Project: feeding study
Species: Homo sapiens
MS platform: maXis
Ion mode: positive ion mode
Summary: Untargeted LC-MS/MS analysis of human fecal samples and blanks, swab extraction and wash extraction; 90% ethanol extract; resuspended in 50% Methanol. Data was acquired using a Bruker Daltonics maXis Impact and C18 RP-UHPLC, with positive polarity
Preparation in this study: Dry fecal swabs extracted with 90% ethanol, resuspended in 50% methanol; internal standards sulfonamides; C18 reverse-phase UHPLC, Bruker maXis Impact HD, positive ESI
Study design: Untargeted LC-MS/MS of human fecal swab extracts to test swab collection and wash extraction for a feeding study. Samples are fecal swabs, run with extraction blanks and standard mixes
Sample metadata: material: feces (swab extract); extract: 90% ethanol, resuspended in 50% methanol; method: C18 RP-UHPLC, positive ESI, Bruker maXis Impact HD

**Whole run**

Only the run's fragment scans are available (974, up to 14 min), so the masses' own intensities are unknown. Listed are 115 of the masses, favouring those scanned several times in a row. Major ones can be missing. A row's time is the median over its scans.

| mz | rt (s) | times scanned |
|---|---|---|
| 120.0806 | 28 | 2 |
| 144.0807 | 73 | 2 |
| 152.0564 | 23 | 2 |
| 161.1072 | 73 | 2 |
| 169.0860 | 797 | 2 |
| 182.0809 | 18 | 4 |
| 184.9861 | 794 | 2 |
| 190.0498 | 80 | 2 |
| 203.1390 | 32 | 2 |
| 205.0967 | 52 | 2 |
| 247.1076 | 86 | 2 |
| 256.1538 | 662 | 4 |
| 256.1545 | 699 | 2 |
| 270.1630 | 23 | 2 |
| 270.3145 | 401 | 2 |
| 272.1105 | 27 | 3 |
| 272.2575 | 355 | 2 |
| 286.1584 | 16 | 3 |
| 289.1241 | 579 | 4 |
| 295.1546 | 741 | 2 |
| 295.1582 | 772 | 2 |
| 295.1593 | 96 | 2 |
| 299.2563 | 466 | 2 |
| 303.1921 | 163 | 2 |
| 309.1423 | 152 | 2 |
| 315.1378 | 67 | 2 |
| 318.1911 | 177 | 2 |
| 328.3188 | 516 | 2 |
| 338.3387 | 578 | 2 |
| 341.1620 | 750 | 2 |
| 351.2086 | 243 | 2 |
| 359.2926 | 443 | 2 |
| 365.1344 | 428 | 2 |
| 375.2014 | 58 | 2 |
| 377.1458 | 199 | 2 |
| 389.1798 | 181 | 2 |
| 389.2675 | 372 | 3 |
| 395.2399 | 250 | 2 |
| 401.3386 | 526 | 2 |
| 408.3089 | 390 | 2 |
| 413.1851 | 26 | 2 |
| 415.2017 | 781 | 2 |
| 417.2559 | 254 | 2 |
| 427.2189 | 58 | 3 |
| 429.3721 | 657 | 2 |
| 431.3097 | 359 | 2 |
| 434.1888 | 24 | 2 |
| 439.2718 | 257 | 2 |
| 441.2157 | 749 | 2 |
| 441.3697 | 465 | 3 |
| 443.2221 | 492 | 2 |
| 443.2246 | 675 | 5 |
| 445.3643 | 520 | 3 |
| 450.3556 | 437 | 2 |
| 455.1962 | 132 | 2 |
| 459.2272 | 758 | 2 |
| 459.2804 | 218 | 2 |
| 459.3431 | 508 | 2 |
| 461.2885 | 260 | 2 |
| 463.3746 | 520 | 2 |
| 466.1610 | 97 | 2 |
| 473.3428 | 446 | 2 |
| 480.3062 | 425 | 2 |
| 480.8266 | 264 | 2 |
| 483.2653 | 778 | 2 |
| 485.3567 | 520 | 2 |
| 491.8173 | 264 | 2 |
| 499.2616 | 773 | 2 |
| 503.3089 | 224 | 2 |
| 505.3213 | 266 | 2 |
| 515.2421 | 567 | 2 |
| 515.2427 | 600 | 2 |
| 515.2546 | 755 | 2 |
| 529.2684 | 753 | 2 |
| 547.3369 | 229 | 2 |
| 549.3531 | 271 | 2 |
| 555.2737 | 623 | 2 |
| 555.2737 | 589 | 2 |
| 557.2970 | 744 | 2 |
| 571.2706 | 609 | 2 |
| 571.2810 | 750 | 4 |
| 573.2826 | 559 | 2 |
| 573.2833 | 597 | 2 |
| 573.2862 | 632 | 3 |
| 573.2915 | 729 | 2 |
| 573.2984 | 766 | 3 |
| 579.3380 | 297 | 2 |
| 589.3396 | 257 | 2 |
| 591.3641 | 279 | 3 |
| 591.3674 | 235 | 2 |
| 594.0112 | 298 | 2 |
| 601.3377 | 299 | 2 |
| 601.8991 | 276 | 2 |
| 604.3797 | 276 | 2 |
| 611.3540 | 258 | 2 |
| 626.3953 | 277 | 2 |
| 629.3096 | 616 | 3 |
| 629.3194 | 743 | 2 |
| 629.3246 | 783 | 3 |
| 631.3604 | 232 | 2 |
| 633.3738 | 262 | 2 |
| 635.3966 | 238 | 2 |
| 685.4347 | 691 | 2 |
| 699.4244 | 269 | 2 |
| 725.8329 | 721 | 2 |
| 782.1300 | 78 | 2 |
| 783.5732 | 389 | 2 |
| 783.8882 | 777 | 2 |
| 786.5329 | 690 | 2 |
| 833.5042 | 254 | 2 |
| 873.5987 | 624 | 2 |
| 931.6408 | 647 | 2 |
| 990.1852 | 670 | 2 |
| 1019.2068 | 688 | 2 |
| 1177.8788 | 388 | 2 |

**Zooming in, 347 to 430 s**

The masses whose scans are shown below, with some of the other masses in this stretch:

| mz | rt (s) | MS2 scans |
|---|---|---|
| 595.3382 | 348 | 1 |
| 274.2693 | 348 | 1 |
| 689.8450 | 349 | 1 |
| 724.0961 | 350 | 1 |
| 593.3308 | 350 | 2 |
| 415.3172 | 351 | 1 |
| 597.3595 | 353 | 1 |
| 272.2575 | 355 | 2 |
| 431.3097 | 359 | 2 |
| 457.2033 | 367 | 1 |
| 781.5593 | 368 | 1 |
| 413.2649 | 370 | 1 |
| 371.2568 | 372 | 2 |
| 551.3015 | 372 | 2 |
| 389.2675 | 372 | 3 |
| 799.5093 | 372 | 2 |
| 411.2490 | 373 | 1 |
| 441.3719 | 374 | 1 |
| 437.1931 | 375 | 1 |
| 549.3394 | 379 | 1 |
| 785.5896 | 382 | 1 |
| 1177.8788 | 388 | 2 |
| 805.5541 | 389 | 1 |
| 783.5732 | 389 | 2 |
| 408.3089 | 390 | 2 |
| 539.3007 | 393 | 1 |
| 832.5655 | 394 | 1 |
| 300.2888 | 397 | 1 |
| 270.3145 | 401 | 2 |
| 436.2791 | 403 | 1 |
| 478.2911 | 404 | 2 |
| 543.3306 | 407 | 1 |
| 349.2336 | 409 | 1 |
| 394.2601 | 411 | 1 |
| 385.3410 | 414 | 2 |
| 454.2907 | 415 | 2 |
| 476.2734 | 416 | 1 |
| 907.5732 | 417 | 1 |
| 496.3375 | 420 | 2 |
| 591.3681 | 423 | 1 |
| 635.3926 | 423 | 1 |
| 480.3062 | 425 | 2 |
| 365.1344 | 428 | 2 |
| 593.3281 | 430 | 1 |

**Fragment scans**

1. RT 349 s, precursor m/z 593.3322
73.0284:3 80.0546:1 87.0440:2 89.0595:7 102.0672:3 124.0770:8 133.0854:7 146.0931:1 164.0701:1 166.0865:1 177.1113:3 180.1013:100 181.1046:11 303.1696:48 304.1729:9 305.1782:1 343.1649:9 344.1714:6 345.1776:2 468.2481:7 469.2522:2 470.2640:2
[M+H]+ of C33H44N4O6; best candidate, uncertain: Urobilinogen, CCC1=C(C)C(Cc2[nH]c(Cc3[nH]c(CC4NC(=O)C(C)=C4CC)c(C)c3CCC(=O)O)c(CCC(=O)O)c2C)NC1=O. (p = 0.64). Class: Tetrapyrroles and derivatives.
Possible structures for C33H44N4O6 [M+H]+ (probability): Urobilinogen, CCC1=C(C)C(Cc2[nH]c(Cc3[nH]c(CC4NC(=O)C(C)=C4CC)c(C)c3CCC(=O)O)c(CCC(=O)O)c2C)NC1=O 0.64 | CCC1=C(C)C(Cc2[nH]c(Cc3[nH]c(CC4NC(=O)C(CC)=C4C)c(C)c3CCC(=O)O)c(CCC(=O)O)c2C)NC1=O 0.06 | not listed 0.30
Peak assignments: 180.1013: C10H14NO2+ | 303.1696: C17H23N2O3+

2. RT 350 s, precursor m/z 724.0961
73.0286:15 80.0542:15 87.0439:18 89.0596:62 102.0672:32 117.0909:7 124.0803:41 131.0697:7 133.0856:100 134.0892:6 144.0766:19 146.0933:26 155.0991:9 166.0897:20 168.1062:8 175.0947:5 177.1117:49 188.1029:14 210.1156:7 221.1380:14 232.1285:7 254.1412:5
Low-mass fragments fit 89.0596 C4H9O2+, 87.0439 C4H7O2+, 73.0286 C3H5O2+. Possible markers: 89.0596 (polyethylene glycol unit).

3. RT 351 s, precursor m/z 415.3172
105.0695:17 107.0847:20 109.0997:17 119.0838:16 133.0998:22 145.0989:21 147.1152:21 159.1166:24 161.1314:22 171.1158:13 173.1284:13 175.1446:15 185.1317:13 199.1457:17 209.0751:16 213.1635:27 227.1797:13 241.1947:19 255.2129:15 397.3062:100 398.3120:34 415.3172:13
Ion formula C27H43O3+; adduct and structure open. (p = 1.00). Class: Steroids and steroid derivatives.
Peak assignments: 105.0695: C8H9+ | 107.0847: C8H11+ | 109.0997: C8H13+ | 119.0838: C9H11+ | 133.0998: C10H13+ | 145.0989: C11H13+ | 147.1152: C11H15+ | 159.1166: C12H15+ | 161.1314: C12H17+ | 171.1158: C13H15+ | 185.1317: C14H17+ | 199.1457: C15H19+ | 213.1635: C16H21+ | 227.1797: C17H23+ | 241.1947: C18H25+ | 397.3062: C27H41O2+ loss of H2O | 415.3172: C27H43O3+ precursor

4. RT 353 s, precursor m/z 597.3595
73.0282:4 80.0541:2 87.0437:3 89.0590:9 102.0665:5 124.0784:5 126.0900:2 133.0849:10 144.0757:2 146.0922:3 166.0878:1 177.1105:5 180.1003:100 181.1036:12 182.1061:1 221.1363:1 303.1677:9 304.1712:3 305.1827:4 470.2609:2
[M+H]+ of C33H48N4O6; best candidate, uncertain: Stercobilinogen, CCC1C(=O)NC(Cc2[nH]c(Cc3[nH]c(CC4NC(=O)C(C)C4CC)c(C)c3CCC(=O)O)c(CCC(=O)O)c2C)C1C. (p = 0.66). Class: Tetrapyrroles and derivatives.
Possible structures for C33H48N4O6 [M+H]+ (probability): Stercobilinogen, CCC1C(=O)NC(Cc2[nH]c(Cc3[nH]c(CC4NC(=O)C(C)C4CC)c(C)c3CCC(=O)O)c(CCC(=O)O)c2C)C1C 0.66 | not listed 0.34
Peak assignments: 102.0665: C3H8N3O+ | 180.1003: C10H14NO2+

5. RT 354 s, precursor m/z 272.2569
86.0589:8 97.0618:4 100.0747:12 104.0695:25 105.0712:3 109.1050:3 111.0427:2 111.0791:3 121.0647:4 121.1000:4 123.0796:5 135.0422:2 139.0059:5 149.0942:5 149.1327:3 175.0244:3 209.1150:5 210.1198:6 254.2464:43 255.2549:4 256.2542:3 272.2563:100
C16H34NO2+; most likely C16H33NO2 as [M+H]+. No structure assigned. (p = 0.77).
Peak assignments: 86.0589: C4H8NO+ | 100.0747: C5H10NO+ | 104.0695: C4H10NO2+ | 111.0791: C7H11O+ | 121.1000: C9H13+ | 123.0796: C8H11O+ | 149.1327: C11H17+ | 254.2464: C16H32NO+ loss of H2O | 272.2563: C16H34NO2+ precursor

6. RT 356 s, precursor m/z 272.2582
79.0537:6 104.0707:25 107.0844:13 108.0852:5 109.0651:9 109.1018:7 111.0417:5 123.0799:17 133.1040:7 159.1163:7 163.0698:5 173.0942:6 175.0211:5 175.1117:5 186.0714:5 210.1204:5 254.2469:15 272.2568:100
C16H34NO2+; most likely C16H33NO2 as [M+H]+. No structure assigned. (p = 0.76).
Possible structures for C16H33NO2 [M+H]+ (probability): 2-(Dodecyldimethylammonio)acetate, CCCCCCCCCCCC[N+](C)(C)CC(=O)[O-] 0.23 | not listed 0.77
Peak assignments: 79.0537: C6H7+ | 104.0707: C4H10NO2+ | 107.0844: C8H11+ | 109.0651: C7H9O+ | 109.1018: C8H13+ | 123.0799: C8H11O+ | 254.2469: C16H32NO+ loss of H2O | 272.2568: C16H34NO2+ precursor

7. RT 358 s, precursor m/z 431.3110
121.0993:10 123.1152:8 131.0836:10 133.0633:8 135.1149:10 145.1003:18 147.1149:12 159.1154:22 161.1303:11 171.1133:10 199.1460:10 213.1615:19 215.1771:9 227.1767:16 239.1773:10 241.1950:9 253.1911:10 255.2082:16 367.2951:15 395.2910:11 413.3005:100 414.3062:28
[M+H-2H2O]+ of C27H46O6; probably CC(CCCC(CO)C(=O)O)C1CCC2C3C(O)CC4CC(O)CCC4(C)C3CC(O)C12C or a near isomer. (p = 0.88). Class: Steroids and steroid derivatives.
Possible structures for C27H46O6 [M+H-2H2O]+ (probability): CC(CCCC(CO)C(=O)O)C1CCC2C3C(O)CC4CC(O)CCC4(C)C3CC(O)C12C 0.31 | CC(CCC(O)C(C)C(=O)O)C1CCC2C3C(O)CC4CC(O)CCC4(C)C3CC(O)C12C 0.07 | CC(CC(O)CC(C)C1CCC2C3C(O)CC4CC(O)CCC4(C)C3CC(O)C12C)C(=O)O 0.04 | not listed 0.58
Peak assignments: 121.0993: C9H13+ | 123.1152: C9H15+ | 131.0836: C10H11+ | 133.0633: C9H9O+ | 135.1149: C10H15+ | 145.1003: C11H13+ | 147.1149: C11H15+ | 159.1154: C12H15+ | 161.1303: C12H17+ | 199.1460: C15H19+ | 213.1615: C16H21+ | 215.1771: C16H23+ | 227.1767: C17H23+ | 239.1773: C18H23+ | 241.1950: C18H25+ | 255.2082: C19H27+ | 367.2951: C26H39O+ loss of CH2O2 + H2O | 395.2910: C27H39O2+ loss of 2 H2O | 413.3005: C27H41O3+ loss of H2O

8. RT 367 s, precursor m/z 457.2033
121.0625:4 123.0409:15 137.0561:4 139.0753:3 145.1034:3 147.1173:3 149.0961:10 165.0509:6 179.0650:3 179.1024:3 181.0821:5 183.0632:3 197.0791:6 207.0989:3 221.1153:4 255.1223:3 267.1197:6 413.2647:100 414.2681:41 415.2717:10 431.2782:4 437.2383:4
Tentative composition C20H34NaO10+. This spectrum alone may not be enough to confirm it. Much of the strong signal is not assigned to this ion.

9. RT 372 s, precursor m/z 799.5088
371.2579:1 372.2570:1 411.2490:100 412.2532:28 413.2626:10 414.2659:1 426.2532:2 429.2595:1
Ion formula C48H72NaO8+; adduct and structure open. (p = 1.00) Class: Steroids and steroid derivatives.

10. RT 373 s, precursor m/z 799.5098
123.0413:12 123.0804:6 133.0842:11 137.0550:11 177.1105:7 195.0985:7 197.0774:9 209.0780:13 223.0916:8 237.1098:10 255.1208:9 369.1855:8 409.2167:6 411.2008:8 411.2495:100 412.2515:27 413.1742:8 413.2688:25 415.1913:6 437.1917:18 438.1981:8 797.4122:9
Tentative composition C48H72NaO8+. (p = 0.54).
Peak assignments: 123.0413: C5H8NaO2+ | 123.0804: C8H11O+ | 137.0550: C6H10NaO2+ | 195.0985: C9H16NaO3+ | 197.0774: C8H14NaO4+ | 223.0916: C10H16NaO4+ | 413.2688: C26H37O4+ | 415.1913: C27H27O4+

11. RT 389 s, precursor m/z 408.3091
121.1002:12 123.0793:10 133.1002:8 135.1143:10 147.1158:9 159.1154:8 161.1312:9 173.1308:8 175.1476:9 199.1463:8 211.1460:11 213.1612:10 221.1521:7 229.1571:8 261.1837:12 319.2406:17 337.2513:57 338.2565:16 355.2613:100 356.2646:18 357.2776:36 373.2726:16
Tentatively 7alpha-hydroxy-3-oxo-5beta-cholan-24-oate, CC(CCC(=O)O)C1CCC2C3C(O)CC4CC(=O)CCC4(C)C3CCC12C or a related isomer (C24H38O4, [M+NH4]+). (p = 0.67). Class: Steroids and steroid derivatives.
Possible structures for C24H38O4 [M+NH4]+ (probability): 7alpha-hydroxy-3-oxo-5beta-cholan-24-oate, CC(CCC(=O)O)C1CCC2C3C(O)CC4CC(=O)CCC4(C)C3CCC12C 0.40 | 12alpha-hydroxy-3-oxo-5beta-cholan-24-oate, CC(CCC(=O)O)C1CCC2C3CCC4CC(=O)CCC4(C)C3CC(O)C12C 0.24 | 3beta-Hydroxy-11-oxo-5beta-cholan-24-oic Acid, CC(CCC(=O)O)C1CCC2C3CCC4CC(O)CCC4(C)C3C(=O)CC12C 0.06 | CC(CCC(=O)O)C1CCC2C3CC(=O)C4CC(O)CCC4(C)C3CCC12C 0.05 | not listed 0.25
Peak assignments: 121.1002: C9H13+ | 123.0793: C8H11O+ | 133.1002: C10H13+ | 147.1158: C11H15+ | 159.1154: C12H15+ | 161.1312: C12H17+ | 173.1308: C13H17+ | 175.1476: C13H19+ | 199.1463: C15H19+ | 211.1460: C16H19+ | 213.1612: C16H21+ | 221.1521: C14H21O2+ | 261.1837: C17H25O2+ | 319.2406: C24H31+ | 337.2513: C24H33O+ | 355.2613: C24H35O2+ loss of 2 H2O + NH3 | 373.2726: C24H37O3+ loss of H2O + NH3

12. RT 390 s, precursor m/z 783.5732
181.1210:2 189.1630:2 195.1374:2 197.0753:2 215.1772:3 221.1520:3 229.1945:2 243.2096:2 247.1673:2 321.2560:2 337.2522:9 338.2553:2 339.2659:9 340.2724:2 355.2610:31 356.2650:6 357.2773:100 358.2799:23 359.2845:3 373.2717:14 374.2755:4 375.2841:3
Tentatively CC(CCC(=O)O)C1CCC2C3C(O)CC4CC(OC(=O)CCC(C)C5CCC6C7C(O)CC8CC(O)CCC8(C)C7CC(O)C56C)CCC4(C)C3CCC12C or a related isomer (C48H78O8, [M+H]+). (p = 0.52).
Possible structures for C48H78O8 [M+H]+ (probability): CC(CCC(=O)O)C1CCC2C3C(O)CC4CC(OC(=O)CCC(C)C5CCC6C7C(O)CC8CC(O)CCC8(C)C7CC(O)C56C)CCC4(C)C3CCC12C 0.24 | CC(CCC(=O)OC1CCC2(C)C(C1)CC(O)C1C2CC(O)C2(C)C(C(C)CCC(=O)O)CCC12)C1CCC2C3CCC4CC(O)CCC4(C)C3CC(O)C12C 0.10 | CC(CCC(=O)OC1CCC2(C)C(C1)CC(O)C1C2CC(O)C2(C)C(C(C)CCC(=O)O)CCC12)C1CCC2C3C(O)CC4CC(O)CCC4(C)C3CCC12C 0.07 | not listed 0.59
Peak assignments: 337.2522: C24H33O+ | 339.2659: C24H35O+ | 355.2610: C24H35O2+ | 357.2773: C24H37O2+ | 373.2717: C24H37O3+

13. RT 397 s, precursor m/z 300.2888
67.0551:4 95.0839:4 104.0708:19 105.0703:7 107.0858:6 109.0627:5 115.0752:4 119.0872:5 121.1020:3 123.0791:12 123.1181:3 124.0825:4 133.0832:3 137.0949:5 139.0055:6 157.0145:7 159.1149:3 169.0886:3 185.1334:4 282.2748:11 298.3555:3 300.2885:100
Ion formula C18H38NO2+; adduct and structure open. (p = 0.92).
Peak assignments: 67.0551: C5H7+ | 95.0839: C7H11+ | 104.0708: C4H10NO2+ | 105.0703: C8H9+ | 107.0858: C8H11+ | 109.0627: C7H9O+ | 115.0752: C6H11O2+ | 121.1020: C9H13+ | 123.0791: C8H11O+ | 137.0949: C9H13O+ | 300.2885: C18H38NO2+ precursor

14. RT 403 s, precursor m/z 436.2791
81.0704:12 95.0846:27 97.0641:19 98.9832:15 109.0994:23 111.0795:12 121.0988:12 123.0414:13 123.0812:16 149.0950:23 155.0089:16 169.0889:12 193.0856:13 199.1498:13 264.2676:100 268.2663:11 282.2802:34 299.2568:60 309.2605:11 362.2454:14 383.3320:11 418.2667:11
Tentative composition C21H43NO6P+. (p = 0.52).
Peak assignments: 81.0704: C6H9+ | 95.0846: C7H11+ | 97.0641: C6H9O+ | 98.9832: H4O4P+ | 109.0994: C8H13+ | 111.0795: C7H11O+ | 123.0812: C8H11O+ | 149.0950: C10H13O+ | 155.0089: C3H8O5P+ | 193.0856: C11H13O3+ | 264.2676: C18H34N+ | 282.2802: C18H36NO+ | 299.2568: C18H35O3+ | 362.2454: C18H37NO4P+ loss of C3H6O2 | 418.2667: C21H41NO5P+ loss of H2O

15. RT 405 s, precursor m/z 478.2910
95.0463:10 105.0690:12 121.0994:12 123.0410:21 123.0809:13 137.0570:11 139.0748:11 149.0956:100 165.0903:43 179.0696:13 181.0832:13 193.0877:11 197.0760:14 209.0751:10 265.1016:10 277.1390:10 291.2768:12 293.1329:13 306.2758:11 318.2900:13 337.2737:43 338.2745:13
Fragments are those of a lysophosphatidylethanolamine. Mass fits LPE 18:2, C23H44NO7P, as [M+H]+.
Peak assignments: 105.0690: C8H9+ | 121.0994: C9H13+ | 123.0809: C8H11O+ | 139.0748: C8H11O2+ | 149.0956: C10H13O+ | 165.0903: C10H13O2+ | 179.0696: C10H11O3+ | 181.0832: C10H13O3+ | 306.2758: C20H36NO+ | 337.2737: C21H37O3+

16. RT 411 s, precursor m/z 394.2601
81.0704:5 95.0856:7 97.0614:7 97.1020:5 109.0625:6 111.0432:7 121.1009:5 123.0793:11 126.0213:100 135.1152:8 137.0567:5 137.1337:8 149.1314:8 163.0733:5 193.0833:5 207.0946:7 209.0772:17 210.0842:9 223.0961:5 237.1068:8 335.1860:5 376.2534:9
C19H40NO5S+; most likely C19H39NO5S as [M+H]+. No structure assigned. (p = 0.76). Class: Fatty Acyls.
Possible structures for C19H39NO5S [M+H]+ (probability): CCCCCCCCCCCCCCC(O)CC(=O)NCCS(=O)(=O)O (in silico) 0.16 | not listed 0.84
Peak assignments: 81.0704: C6H9+ | 95.0856: C7H11+ | 97.1020: C7H13+ | 111.0432: C6H7O2+ | 121.1009: C9H13+ | 123.0793: C8H11O+ | 126.0213: C2H8NO3S+ | 135.1152: C10H15+ | 149.1314: C11H17+ | 163.0733: C10H11O2+ | 193.0833: C11H13O3+ | 335.1860: C16H31O5S+ loss of C3H9N | 376.2534: C19H38NO4S+ loss of H2O

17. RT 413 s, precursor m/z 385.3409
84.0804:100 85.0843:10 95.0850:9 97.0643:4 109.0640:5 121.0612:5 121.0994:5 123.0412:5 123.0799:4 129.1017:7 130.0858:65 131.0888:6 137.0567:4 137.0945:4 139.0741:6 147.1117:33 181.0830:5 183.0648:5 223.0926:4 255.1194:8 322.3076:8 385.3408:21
Formula C22H44N2O3, ion [M+H]+. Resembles Lys-C16:0 (CCCCCCCCCCCCCCCC(=O)NC(CCCCN)C(=O)O) but not peak for peak; possibly an isomer. The spectrum does not place double bonds or branches. Class: Organic acids and derivatives / Carboxylic acids and derivatives.
Peak assignments: 84.0804: C5H10N+ | 95.0850: C7H11+ | 129.1017: C6H13N2O+ | 130.0858: C6H12NO2+ | 147.1117: C6H15N2O2+ | 322.3076: C21H40NO+ loss of CH5NO2 | 385.3408: C22H45N2O3+ precursor

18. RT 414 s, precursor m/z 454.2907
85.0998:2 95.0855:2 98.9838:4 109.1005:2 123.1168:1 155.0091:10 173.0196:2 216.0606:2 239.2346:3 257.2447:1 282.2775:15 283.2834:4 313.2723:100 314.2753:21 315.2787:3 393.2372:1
LPE 16:0, C21H44NO7P, [M+H]+; lysophosphatidylethanolamine by its class-specific fragments.
Peak assignments: 155.0091: C3H8O5P+ | 282.2775: C18H36NO+ | 313.2723: C19H37O3+

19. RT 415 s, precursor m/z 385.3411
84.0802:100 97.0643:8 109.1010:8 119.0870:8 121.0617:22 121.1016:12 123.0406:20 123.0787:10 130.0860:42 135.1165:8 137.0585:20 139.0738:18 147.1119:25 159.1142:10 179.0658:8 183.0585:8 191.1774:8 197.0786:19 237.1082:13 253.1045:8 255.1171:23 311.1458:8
Tentatively Lys-C16:0, CCCCCCCCCCCCCCCC(=O)NC(CCCCN)C(=O)O or a related isomer (C22H44N2O3, [M+H]+). (p = 0.59). Class: Carboxylic acids and derivatives.
Possible structures for C22H44N2O3 [M+H]+ (probability): Lys-C16:0, CCCCCCCCCCCCCCCC(=O)NC(CCCCN)C(=O)O 0.24 | 2-amino-6-(hexadecanoylamino)hexanoic acid, CCCCCCCCCCCCCCCC(=O)NCCCCC(N)C(=O)O 0.06 | not listed 0.70
Peak assignments: 84.0802: C5H10N+ | 97.0643: C6H9O+ | 109.1010: C8H13+ | 121.0617: C3H9N2O3+ | 121.1016: C9H13+ | 123.0787: C8H11O+ | 130.0860: C6H12NO2+ | 135.1165: C10H15+ | 137.0585: C8H9O2+ | 139.0738: C8H11O2+ | 147.1119: C6H15N2O2+ | 191.1774: C14H23+

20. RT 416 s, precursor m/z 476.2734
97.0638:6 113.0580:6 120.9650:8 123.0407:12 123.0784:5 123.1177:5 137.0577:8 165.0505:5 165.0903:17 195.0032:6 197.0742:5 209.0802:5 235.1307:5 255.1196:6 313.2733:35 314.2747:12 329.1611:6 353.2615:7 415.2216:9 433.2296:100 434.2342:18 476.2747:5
Comes out with scan 18, and the two masses fit one molecule, C21H44NO7P, as [M+H]+ there and [M+Na]+ here. Probably LPE 16:0, C21H44NO7P, as [M+Na]+. (p = 0.86).
Peak assignments: 97.0638: C6H9O+ | 123.0407: C5H8NaO2+ | 123.1177: C9H15+ | 165.0903: C10H13O2+ | 209.0802: C11H13O4+ | 313.2733: C19H37O3+ | 353.2615: C19H38NaO4+ | 415.2216: C19H37NaO6P+ loss of C2H7NO | 433.2296: C19H39NaO7P+ loss of C2H5N | 476.2747: C21H44NNaO7P+ precursor

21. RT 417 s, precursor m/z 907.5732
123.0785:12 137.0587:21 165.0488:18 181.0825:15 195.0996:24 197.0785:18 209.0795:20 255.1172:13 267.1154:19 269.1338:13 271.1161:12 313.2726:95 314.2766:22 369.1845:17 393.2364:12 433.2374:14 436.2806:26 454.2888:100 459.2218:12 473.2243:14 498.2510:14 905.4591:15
Appears at about the same time as scan 18, and the two masses fit one molecule, C21H44NO7P, as [M+H]+ there and [2M+H]+ here. Tentatively the lipid LPE 16:0 (C21H44NO7P, [2M+H]+). This ion alone may not settle the call. (p = 0.52).
Peak assignments: 123.0785: C8H11O+ | 137.0587: C8H9O2+ | 165.0488: C4H9N2O5+ | 181.0825: C5H13N2O5+ | 195.0996: C11H15O3+ | 197.0785: C10H13O4+ | 209.0795: C11H13O4+ | 271.1161: C13H19O6+

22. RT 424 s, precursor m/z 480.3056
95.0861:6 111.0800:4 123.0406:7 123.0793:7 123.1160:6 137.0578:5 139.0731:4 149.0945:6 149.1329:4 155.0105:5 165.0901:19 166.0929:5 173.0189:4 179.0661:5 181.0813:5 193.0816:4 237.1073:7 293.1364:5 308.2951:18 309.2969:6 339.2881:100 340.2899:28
Level 3: LPE 18:1 | C23H46NO7P | [M+H]+.
Peak assignments: 95.0861: C7H11+ | 111.0800: C7H11O+ | 123.0793: C8H11O+ | 123.1160: C9H15+ | 137.0578: C8H9O2+ | 149.0945: C10H13O+ | 165.0901: C10H13O2+ | 308.2951: C20H38NO+ | 339.2881: C21H39O3+

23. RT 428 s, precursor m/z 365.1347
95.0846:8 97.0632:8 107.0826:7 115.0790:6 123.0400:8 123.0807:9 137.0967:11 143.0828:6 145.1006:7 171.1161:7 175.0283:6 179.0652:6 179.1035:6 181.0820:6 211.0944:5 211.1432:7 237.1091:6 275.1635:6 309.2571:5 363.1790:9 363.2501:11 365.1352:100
Tentative composition C20H22NaO5+. (p = 0.54).
Peak assignments: 95.0846: C7H11+ | 123.0400: C5H8NaO2+ | 123.0807: C8H11O+ | 137.0967: C9H13O+ | 145.1006: C11H13+ | 171.1161: C13H15+ | 179.0652: C8H12NaO3+ | 179.1035: C9H16NaO2+ | 181.0820: C8H14NaO3+ | 365.1352: C20H22NaO5+ precursor

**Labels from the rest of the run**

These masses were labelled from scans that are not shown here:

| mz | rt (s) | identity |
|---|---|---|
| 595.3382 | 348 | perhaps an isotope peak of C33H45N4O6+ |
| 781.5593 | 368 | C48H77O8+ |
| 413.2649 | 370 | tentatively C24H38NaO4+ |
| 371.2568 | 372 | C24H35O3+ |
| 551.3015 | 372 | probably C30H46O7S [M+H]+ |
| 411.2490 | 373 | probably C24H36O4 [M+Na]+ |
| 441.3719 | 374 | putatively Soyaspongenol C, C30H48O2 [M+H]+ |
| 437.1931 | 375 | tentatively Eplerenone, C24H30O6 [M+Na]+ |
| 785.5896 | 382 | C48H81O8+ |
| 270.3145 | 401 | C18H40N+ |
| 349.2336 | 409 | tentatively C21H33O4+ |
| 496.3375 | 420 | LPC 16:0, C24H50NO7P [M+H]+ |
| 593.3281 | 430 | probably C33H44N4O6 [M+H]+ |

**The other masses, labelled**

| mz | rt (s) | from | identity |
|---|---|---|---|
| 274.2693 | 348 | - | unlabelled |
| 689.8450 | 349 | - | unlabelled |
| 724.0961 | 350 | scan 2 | unlabelled |
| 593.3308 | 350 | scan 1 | tentatively Urobilinogen, C33H44N4O6 [M+H]+ |
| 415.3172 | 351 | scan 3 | C27H43O3+ |
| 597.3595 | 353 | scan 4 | tentatively Stercobilinogen, C33H48N4O6 [M+H]+ |
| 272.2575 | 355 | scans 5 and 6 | probably C16H33NO2 [M+H]+ |
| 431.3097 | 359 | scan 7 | likely CC(CCCC(CO)C(=O)O)C1CCC2C3C(O)CC4CC(O)CCC4(C)C3CC(O)C12C or an isomer, C27H46O6 [M+H-2H2O]+ |
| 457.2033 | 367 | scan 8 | tentatively C20H34NaO10+ (the spectrum may be mixed) |
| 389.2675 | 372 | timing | probably [M+H]+ of the molecule that gives 411.2490 (C24H36O4) |
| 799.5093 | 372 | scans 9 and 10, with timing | probably [2M+Na]+ of the molecule that gives 411.2490 (C24H36O4) |
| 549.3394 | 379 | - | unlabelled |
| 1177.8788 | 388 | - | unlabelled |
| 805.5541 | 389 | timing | probably [M+Na]+ of the molecule that gives 783.5732 (C48H78O8) |
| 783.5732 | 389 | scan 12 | tentatively CC(CCC(=O)O)C1CCC2C3C(O)CC4CC(OC(=O)CCC(C)C5CCC6C7C(O)CC8CC(O)CCC8(C)C7CC(O)C56C)CCC4(C)C3CCC12C or an isomer, C48H78O8 [M+H]+ |
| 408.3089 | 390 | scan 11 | tentatively 7alpha-hydroxy-3-oxo-5beta-cholan-24-oate or an isomer, C24H38O4 [M+NH4]+ |
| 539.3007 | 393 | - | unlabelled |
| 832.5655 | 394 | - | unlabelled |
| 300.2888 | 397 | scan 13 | C18H38NO2+ |
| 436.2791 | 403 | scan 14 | tentatively C21H43NO6P+ |
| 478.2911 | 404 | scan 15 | LPE 18:2, C23H44NO7P [M+H]+ |
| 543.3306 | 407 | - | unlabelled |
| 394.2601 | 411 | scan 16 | probably C19H39NO5S [M+H]+ |
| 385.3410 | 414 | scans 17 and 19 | tentatively Lys-C16:0 or an isomer, C22H44N2O3 [M+H]+ |
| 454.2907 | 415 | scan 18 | LPE 16:0, C21H44NO7P [M+H]+ |
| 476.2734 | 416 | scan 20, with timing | probably [M+Na]+ of the molecule that gives 454.2907 (LPE 16:0) |
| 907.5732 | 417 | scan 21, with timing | probably [2M+H]+ of the molecule that gives 454.2907 (LPE 16:0) |
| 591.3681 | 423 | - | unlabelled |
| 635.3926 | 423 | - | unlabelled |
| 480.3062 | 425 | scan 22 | LPE 18:1, C23H46NO7P [M+H]+ |
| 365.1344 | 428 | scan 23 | tentatively C20H22NaO5+ |

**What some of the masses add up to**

- At 373 s, 3 masses probably come from one molecule, C24H36O4: 411.2490 [M+Na]+, 389.2675 [M+H]+ and 799.5093 [2M+Na]+.
- At 389 s, 2 masses probably come from one molecule, tentatively CC(CCC(=O)O)C1CCC2C3C(O)CC4CC(OC(=O)CCC(C)C5CCC6C7C(O)CC8CC(O)CCC8(C)C7CC(O)C56C)CCC4(C)C3CCC12C or an isomer (C48H78O8): 783.5732 [M+H]+ and 805.5541 [M+Na]+.
- At 415 s, 3 masses probably come from one molecule, LPE 16:0 (C21H44NO7P): 454.2907 [M+H]+, 476.2734 [M+Na]+ and 907.5732 [2M+H]+.